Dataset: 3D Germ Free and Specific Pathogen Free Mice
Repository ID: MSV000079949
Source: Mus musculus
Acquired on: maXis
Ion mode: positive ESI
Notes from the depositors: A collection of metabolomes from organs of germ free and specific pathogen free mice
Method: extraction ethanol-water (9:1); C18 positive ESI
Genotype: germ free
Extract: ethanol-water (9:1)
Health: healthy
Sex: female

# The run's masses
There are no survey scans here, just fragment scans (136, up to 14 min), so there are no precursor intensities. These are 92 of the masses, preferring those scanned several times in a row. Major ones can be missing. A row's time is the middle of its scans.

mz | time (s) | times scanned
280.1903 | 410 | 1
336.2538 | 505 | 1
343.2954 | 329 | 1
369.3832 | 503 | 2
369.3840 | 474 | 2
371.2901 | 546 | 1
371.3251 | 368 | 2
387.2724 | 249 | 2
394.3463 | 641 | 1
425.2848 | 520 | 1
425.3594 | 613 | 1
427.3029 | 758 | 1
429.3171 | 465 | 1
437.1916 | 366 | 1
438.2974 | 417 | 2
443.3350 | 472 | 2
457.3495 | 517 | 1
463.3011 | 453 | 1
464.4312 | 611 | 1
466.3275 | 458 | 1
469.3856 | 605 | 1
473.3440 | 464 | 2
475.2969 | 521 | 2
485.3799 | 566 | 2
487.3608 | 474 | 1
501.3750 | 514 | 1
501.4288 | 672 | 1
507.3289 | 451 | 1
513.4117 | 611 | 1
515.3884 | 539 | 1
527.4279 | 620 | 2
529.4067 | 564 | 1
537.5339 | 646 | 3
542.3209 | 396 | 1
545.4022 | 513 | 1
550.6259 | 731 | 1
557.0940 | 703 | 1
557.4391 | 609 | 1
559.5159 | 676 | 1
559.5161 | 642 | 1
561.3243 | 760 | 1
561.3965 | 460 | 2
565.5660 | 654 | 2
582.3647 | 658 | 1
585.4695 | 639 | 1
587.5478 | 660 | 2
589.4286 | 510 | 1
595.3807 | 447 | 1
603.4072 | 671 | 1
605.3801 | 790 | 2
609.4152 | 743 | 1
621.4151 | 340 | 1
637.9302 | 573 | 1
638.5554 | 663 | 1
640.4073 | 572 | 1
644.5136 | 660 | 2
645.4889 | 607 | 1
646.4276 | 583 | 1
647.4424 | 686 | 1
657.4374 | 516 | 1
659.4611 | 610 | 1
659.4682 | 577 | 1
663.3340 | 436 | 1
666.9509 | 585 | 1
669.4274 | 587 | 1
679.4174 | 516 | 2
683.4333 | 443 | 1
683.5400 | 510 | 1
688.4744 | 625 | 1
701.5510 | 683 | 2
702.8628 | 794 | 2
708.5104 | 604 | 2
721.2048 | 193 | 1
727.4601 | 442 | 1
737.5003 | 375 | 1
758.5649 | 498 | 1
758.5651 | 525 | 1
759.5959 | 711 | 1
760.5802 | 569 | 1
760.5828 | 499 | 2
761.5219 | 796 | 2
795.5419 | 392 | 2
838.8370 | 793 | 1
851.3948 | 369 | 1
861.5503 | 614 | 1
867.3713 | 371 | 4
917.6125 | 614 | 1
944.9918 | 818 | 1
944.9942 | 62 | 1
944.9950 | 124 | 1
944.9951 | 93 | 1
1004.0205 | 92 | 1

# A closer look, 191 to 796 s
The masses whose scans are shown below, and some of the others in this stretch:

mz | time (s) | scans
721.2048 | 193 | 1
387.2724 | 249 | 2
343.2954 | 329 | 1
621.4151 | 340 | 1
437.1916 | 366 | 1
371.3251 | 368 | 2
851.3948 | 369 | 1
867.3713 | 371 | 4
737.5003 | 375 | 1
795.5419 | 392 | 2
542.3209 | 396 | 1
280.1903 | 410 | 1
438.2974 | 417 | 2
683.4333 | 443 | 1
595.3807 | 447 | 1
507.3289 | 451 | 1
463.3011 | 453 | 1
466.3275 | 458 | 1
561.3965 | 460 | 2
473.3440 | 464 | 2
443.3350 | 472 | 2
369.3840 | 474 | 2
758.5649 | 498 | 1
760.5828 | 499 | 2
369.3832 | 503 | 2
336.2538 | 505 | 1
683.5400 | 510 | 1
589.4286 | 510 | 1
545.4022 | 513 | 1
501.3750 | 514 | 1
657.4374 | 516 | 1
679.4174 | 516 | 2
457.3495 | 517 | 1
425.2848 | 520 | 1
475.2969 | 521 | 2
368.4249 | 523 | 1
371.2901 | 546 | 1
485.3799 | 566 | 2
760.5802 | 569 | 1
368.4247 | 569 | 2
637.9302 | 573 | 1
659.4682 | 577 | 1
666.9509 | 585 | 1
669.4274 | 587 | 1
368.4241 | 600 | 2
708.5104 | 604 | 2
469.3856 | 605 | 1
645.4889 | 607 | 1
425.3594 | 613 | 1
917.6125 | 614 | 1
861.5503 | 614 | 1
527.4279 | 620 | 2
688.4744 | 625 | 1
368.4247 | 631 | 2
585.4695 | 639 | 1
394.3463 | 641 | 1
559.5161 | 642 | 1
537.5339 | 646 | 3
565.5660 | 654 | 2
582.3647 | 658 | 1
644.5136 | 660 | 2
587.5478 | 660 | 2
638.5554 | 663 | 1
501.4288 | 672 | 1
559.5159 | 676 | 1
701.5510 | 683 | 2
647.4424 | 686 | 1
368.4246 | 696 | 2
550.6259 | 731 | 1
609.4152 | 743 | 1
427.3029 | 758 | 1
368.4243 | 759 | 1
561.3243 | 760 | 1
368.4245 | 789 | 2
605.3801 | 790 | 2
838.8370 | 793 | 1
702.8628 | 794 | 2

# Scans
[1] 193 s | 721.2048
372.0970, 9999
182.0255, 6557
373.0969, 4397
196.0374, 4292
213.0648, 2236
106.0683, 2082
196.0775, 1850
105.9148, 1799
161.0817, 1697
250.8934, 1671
Ion formula probably C32H38N6NaO8S2+. (p = 0.57).
Annotated peaks: 250.8934: C3NaO8S2+ | 196.0775: C8H15NNaOS+ | 196.0374: C10H7NNaO2+ | 106.0683: C4H12NS+

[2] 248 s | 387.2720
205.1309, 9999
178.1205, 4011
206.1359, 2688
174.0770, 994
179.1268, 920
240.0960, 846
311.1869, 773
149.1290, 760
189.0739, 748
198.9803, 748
Ion formula probably C20H36N4NaO2+. A better scan would help confirm this. (p = 0.75).
Annotated peaks: 205.1309: C10H18N2NaO+ | 189.0739: C7H10N4NaO+ | 179.1268: C7H16N4Na+ | 178.1205: C9H17NNaO+ | 149.1290: C6H17N2O2+

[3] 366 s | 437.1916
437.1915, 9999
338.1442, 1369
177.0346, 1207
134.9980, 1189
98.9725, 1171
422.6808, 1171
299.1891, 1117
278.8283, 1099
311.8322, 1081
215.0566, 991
Ion formula probably C24H30NaO6+. A better scan would help confirm this.

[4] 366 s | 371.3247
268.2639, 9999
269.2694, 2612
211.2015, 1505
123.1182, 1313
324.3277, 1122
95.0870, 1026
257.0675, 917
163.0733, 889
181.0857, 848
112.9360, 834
Ion formula probably C21H43N2O3+. A better scan would help confirm this. (p = 0.89).
Annotated peaks: 268.2639: C17H34NO+ | 181.0857: C10H13O3+

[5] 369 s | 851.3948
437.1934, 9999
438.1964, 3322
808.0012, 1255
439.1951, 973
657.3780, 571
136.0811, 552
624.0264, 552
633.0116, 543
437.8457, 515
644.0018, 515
Ion formula probably C48H60NaO12+. A better scan would help confirm this. (p = 0.71)

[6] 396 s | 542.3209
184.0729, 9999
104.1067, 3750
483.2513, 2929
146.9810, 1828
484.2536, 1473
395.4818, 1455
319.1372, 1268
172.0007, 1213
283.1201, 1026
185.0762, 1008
Ion formula probably C26H50NNaO7P+. (p = 0.57). Likely class: Glycerophospholipids.
Annotated peaks: 146.9810: C2H5NaO4P+ | 104.1067: C5H14NO+

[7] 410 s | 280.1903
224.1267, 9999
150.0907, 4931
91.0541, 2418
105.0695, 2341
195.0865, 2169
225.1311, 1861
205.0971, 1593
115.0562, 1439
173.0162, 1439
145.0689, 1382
Ion formula C16H26NO3+; adduct and structure open.

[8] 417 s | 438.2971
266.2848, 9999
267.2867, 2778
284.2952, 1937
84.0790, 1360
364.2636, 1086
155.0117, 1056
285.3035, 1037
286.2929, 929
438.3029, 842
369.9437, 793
A weak lead: LPE O-16:1, C21H44NO6P, [M+H]+. (p = 0.60).
Annotated peaks: 438.3029: C21H45NO6P+ precursor | 284.2952: C18H38NO+ | 266.2848: C18H36N+

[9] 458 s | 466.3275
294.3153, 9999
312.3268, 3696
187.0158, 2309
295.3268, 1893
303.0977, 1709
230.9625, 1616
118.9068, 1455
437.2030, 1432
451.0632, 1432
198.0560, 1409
Ion formula probably C23H49NO6P+.

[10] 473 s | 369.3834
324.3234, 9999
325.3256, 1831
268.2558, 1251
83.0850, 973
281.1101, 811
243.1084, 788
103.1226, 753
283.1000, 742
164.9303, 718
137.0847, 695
Ion formula probably C23H49N2O+.

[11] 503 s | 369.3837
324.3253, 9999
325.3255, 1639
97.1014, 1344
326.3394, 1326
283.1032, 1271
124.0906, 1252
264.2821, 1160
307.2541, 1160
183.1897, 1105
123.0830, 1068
C23H49N2O+; most likely C23H48N2O as [M+H]+. No structure assigned. (p = 0.72).
Annotated peaks: 324.3253: C21H42NO+ | 97.1014: C7H13+
Structure candidates for C23H48N2O [M+H]+, most likely first: 46% Stearamidopropyl dimethylamine, CCCCCCCCCCCCCCCCCC(=O)NCCCN(C)C | 17% N-[3-(dimethylamino)propyl]-16-methylheptadecanamide, CC(C)CCCCCCCCCCCCCCC(=O)NCCCN(C)C | 4% N-[1-(dimethylamino)propan-2-yl]octadecanamide, CCCCCCCCCCCCCCCCCC(=O)NC(C)CN(C)C | 33% not listed

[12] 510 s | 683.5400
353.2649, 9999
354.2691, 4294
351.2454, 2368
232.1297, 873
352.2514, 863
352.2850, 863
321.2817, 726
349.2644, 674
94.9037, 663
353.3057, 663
Ion formula C38H76NaO8+; adduct and structure open. A better scan would help confirm this. (p = 0.93).
Annotated peaks: 353.3057: C22H41O3+ | 353.2649: C19H38NaO4+

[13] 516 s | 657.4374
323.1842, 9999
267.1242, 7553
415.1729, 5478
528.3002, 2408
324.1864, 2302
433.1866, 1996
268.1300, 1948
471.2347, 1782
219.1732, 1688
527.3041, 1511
[M+H]+ of C39H60O8; best candidate, uncertain: CC(C)(C)c1cc(CCC(=O)OCC(CO)(CO)COC(=O)CCc2cc(C(C)(C)C)c(O)c(C(C)(C)C)c2)cc(C(C)(C)C)c1O. (p = 0.61).
Annotated peaks: 471.2347: C27H35O7+ | 433.1866: C23H29O8+ | 415.1729: C23H27O7+ | 323.1842: C18H27O5+ | 267.1242: C14H19O5+ | 219.1732: C15H23O+
Structure candidates for C39H60O8 [M+H]+, most likely first: 61% CC(C)(C)c1cc(CCC(=O)OCC(CO)(CO)COC(=O)CCc2cc(C(C)(C)C)c(O)c(C(C)(C)C)c2)cc(C(C)(C)C)c1O | 7% CC(C)(C)c1cc(CCC(=O)OCC(C)(COC(=O)CCc2cc(C(C)(C)C)c(O)c(C(C)(C)C)c2)C(O)O)cc(C(C)(C)C)c1O | 32% not listed

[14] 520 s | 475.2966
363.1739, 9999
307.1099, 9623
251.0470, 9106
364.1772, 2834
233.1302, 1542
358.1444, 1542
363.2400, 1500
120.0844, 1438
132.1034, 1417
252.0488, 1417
Ion formula probably C28H44O4P+. (p = 0.88).
Annotated peaks: 363.1739: C20H28O4P+ | 307.1099: C16H20O4P+ | 251.0470: C12H12O4P+ | 233.1302: C11H22O3P+
Structure candidates for C28H43O4P [M+H]+, most likely first: 29% CC(C)(C)CC(C)(C)c1ccc(OP(=O)(O)Oc2ccc(C(C)(C)CC(C)(C)C)cc2)cc1 | 11% bis(4-tert-butylphenyl) 2-ethylhexyl phosphate, CCCCC(CC)COP(=O)(Oc1ccc(C(C)(C)C)cc1)Oc1ccc(C(C)(C)C)cc1 | 8% bis(4-octylphenyl) hydrogen phosphate, CCCCCCCCc1ccc(OP(=O)(O)Oc2ccc(CCCCCCCC)cc2)cc1 | 6% bis(2,4-ditert-butylphenyl) hydrogen phosphate, CC(C)(C)c1ccc(OP(=O)(O)Oc2ccc(C(C)(C)C)cc2C(C)(C)C)c(C(C)(C)C)c1 | 4% 2-hexyldecyl diphenyl phosphate, CCCCCCCCC(CCCCCC)COP(=O)(Oc1ccccc1)Oc1ccccc1 | 42% not listed

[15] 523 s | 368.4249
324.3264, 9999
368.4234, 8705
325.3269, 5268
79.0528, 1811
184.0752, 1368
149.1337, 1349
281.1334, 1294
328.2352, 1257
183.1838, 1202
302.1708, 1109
Ion formula probably C25H54N+. Much of the strong signal is not assigned to this ion.

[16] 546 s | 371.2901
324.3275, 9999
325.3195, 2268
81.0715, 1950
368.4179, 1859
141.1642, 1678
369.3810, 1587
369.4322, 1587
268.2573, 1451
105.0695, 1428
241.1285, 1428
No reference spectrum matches. No confident formula. Fragments with one fitting formula: 141.1642 C10H21+, 105.0695 C8H9+.

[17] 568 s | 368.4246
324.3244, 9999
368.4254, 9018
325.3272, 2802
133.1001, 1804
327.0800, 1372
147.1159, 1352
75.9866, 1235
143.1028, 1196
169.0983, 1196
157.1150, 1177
Ion formula probably C25H54N+. Much of the strong signal is not assigned to this ion.

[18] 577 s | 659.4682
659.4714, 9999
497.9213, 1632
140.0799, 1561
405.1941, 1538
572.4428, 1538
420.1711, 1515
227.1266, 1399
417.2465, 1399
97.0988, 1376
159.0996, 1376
Ion formula probably C34H68NaO10+. This ion alone may not settle the call. Much of the strong signal is not assigned to this ion.

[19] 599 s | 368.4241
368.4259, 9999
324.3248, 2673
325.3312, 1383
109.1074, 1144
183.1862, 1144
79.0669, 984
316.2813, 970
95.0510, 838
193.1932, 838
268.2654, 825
Ion formula probably C25H54N+. A better scan would help confirm this.

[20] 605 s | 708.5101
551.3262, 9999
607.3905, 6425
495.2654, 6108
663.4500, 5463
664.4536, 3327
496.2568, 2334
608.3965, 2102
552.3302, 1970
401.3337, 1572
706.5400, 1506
Ion formula probably C49H67NNaO+. A better scan would help confirm this. (p = 0.77).
Annotated peaks: 663.4500: C47H60NaO+ | 607.3905: C43H52NaO+ | 551.3262: C39H44NaO+ | 495.2654: C35H36NaO+

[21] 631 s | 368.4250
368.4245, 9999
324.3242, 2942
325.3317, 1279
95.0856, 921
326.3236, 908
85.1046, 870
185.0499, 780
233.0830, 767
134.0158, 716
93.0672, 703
Ion formula probably C25H54N+.

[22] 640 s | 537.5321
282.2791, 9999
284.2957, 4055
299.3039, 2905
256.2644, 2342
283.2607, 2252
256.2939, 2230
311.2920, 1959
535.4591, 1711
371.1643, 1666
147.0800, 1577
Ion formula probably C34H69N2O2+. A better scan would help confirm this.

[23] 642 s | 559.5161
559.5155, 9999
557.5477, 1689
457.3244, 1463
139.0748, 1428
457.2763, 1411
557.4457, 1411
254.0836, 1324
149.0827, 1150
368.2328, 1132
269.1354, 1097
Ion formula probably C34H68N2NaO2+. This ion alone may not settle the call.

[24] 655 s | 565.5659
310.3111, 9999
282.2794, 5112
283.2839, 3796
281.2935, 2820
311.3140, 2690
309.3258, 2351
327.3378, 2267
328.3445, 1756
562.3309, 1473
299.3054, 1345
Ion formula probably C36H73N2O2+. (p = 0.81).
Annotated peaks: 327.3378: C20H43N2O+ | 310.3111: C20H40NO+ | 309.3258: C20H41N2+ | 299.3054: C18H39N2O+ | 282.2794: C18H36NO+ | 281.2935: C18H37N2+
Structure candidates for C36H72N2O2 [M+H]+, most likely first: 20% N-[2-(hexadecanoylamino)ethyl]octadecanamide, CCCCCCCCCCCCCCCCCC(=O)NCCNC(=O)CCCCCCCCCCCCCCC | 17% N-[4-(hexadecanoylamino)butyl]hexadecanamide, CCCCCCCCCCCCCCCC(=O)NCCCCNC(=O)CCCCCCCCCCCCCCC | 63% not listed

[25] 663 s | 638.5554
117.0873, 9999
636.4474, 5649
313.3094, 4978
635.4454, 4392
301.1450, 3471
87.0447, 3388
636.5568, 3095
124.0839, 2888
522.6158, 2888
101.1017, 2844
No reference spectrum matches. No confident formula. Fragments with one fitting formula: 87.0447 C4H7O2+.

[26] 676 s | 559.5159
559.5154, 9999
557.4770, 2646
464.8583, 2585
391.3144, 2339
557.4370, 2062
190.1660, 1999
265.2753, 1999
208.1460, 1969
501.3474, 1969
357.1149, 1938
Ion formula probably C34H68N2NaO2+. This ion alone may not settle the call. Much of the strong signal is not assigned to this ion.

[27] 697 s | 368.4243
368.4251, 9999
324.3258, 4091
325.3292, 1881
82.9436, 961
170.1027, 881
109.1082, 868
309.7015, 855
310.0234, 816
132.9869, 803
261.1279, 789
Ion formula probably C25H54N+.

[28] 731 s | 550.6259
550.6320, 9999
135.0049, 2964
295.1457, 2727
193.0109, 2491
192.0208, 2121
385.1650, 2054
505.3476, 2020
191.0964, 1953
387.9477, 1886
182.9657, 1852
Ion formula probably C38H80N+. A better scan would help confirm this. Much of the strong signal is not assigned to this ion.

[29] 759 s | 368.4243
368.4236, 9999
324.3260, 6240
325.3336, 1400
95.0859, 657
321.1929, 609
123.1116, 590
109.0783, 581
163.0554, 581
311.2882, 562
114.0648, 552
Ion formula probably C25H54N+. A better scan would help confirm this.

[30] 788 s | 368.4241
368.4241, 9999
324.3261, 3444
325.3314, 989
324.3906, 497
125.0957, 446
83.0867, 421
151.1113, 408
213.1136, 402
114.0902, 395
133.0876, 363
Ion formula probably C25H54N+. A better scan would help confirm this.

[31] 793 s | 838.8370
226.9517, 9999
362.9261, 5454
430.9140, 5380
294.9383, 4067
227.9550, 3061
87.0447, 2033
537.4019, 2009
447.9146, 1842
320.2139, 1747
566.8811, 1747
Likely salt cluster ion. A better scan would help confirm this. (p = 0.70)

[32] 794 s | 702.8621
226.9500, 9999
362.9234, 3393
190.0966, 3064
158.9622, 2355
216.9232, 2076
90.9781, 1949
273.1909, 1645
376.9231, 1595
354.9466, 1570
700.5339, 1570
Likely salt cluster ion. A better scan would help confirm this. (p = 0.89)

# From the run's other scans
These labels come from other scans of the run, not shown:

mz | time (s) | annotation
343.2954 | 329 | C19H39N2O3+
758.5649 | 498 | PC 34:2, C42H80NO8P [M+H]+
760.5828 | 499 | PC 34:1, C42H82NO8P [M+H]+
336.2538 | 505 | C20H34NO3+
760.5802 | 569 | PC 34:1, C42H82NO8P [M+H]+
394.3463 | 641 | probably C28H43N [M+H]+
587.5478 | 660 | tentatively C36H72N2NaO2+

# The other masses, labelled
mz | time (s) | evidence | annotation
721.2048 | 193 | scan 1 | tentatively C32H38N6NaO8S2+
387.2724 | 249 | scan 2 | tentatively C20H36N4NaO2+
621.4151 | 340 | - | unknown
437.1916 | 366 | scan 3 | tentatively C24H30NaO6+
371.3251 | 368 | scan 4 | tentatively C21H43N2O3+
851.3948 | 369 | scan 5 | tentatively C48H60NaO12+
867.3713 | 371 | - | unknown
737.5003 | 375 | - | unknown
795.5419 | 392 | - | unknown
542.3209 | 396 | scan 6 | tentatively C26H50NNaO7P+
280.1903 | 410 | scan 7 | probably C16H26NO3+
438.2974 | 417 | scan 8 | tentatively LPE O-16:1, C21H44NO6P [M+H]+
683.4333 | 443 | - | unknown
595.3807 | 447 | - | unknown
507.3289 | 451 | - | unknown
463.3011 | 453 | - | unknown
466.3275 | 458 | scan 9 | tentatively C23H49NO6P+
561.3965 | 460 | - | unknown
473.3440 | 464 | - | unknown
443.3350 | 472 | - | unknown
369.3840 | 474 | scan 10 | tentatively C23H49N2O+
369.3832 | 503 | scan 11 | probably C23H48N2O [M+H]+
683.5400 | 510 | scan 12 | probably C38H76NaO8+
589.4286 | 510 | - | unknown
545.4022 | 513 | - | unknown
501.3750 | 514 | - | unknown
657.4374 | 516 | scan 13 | tentatively CC(C)(C)c1cc(CCC(=O)OCC(CO)(CO)COC(=O)CCc2cc(C(C)(C)C)c(O)c(C(C)(C)C)c2)cc(C(C)(C)C)c1O, C39H60O8 [M+H]+, usually a lab contaminant
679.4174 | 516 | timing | probably [M+Na]+ of the molecule that gives 657.4374 (C39H60O8), usually a lab contaminant
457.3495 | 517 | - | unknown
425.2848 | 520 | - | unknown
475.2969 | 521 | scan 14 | tentatively C28H44O4P+
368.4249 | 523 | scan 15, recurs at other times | tentatively C25H54N+ (the spectrum may be mixed) (perhaps background, or a peak's tail)
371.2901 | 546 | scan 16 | unknown
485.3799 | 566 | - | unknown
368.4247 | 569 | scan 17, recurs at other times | tentatively C25H54N+ (the spectrum may be mixed) (perhaps background, or a peak's tail)
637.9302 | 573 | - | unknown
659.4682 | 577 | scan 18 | tentatively C34H68NaO10+ (the spectrum may be mixed)
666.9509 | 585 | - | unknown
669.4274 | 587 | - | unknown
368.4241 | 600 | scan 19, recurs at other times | tentatively C25H54N+ (perhaps background, or a peak's tail)
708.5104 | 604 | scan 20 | tentatively C49H67NNaO+
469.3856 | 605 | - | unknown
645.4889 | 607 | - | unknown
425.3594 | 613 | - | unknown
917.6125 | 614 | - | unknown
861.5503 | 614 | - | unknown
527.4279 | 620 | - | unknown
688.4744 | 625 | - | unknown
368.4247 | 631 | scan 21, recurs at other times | tentatively C25H54N+ (perhaps background, or a peak's tail)
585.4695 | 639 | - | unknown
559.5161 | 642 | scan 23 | tentatively C34H68N2NaO2+
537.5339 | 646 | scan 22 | tentatively C34H69N2O2+
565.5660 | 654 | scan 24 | tentatively C36H73N2O2+
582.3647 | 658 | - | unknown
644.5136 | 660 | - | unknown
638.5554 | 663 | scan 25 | unknown
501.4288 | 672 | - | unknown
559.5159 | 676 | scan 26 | tentatively C34H68N2NaO2+ (the spectrum may be mixed)
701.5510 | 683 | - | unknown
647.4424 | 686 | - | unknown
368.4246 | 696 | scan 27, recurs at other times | tentatively C25H54N+ (perhaps background, or a peak's tail)
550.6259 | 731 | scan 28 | tentatively C38H80N+ (the spectrum may be mixed)
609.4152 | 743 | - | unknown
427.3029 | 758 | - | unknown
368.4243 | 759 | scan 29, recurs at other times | tentatively C25H54N+ (perhaps background, or a peak's tail)
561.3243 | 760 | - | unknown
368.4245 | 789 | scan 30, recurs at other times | tentatively C25H54N+ (perhaps background, or a peak's tail)
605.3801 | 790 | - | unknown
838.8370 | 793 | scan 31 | probably a salt cluster ion
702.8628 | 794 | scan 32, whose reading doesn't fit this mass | unknown

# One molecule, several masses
- At 516 s, 2 masses probably come from one molecule, tentatively CC(C)(C)c1cc(CCC(=O)OCC(CO)(CO)COC(=O)CCc2cc(C(C)(C)C)c(O)c(C(C)(C)C)c2)cc(C(C)(C)C)c1O (C39H60O8), usually a lab contaminant: 657.4374 [M+H]+ and 679.4174 [M+Na]+.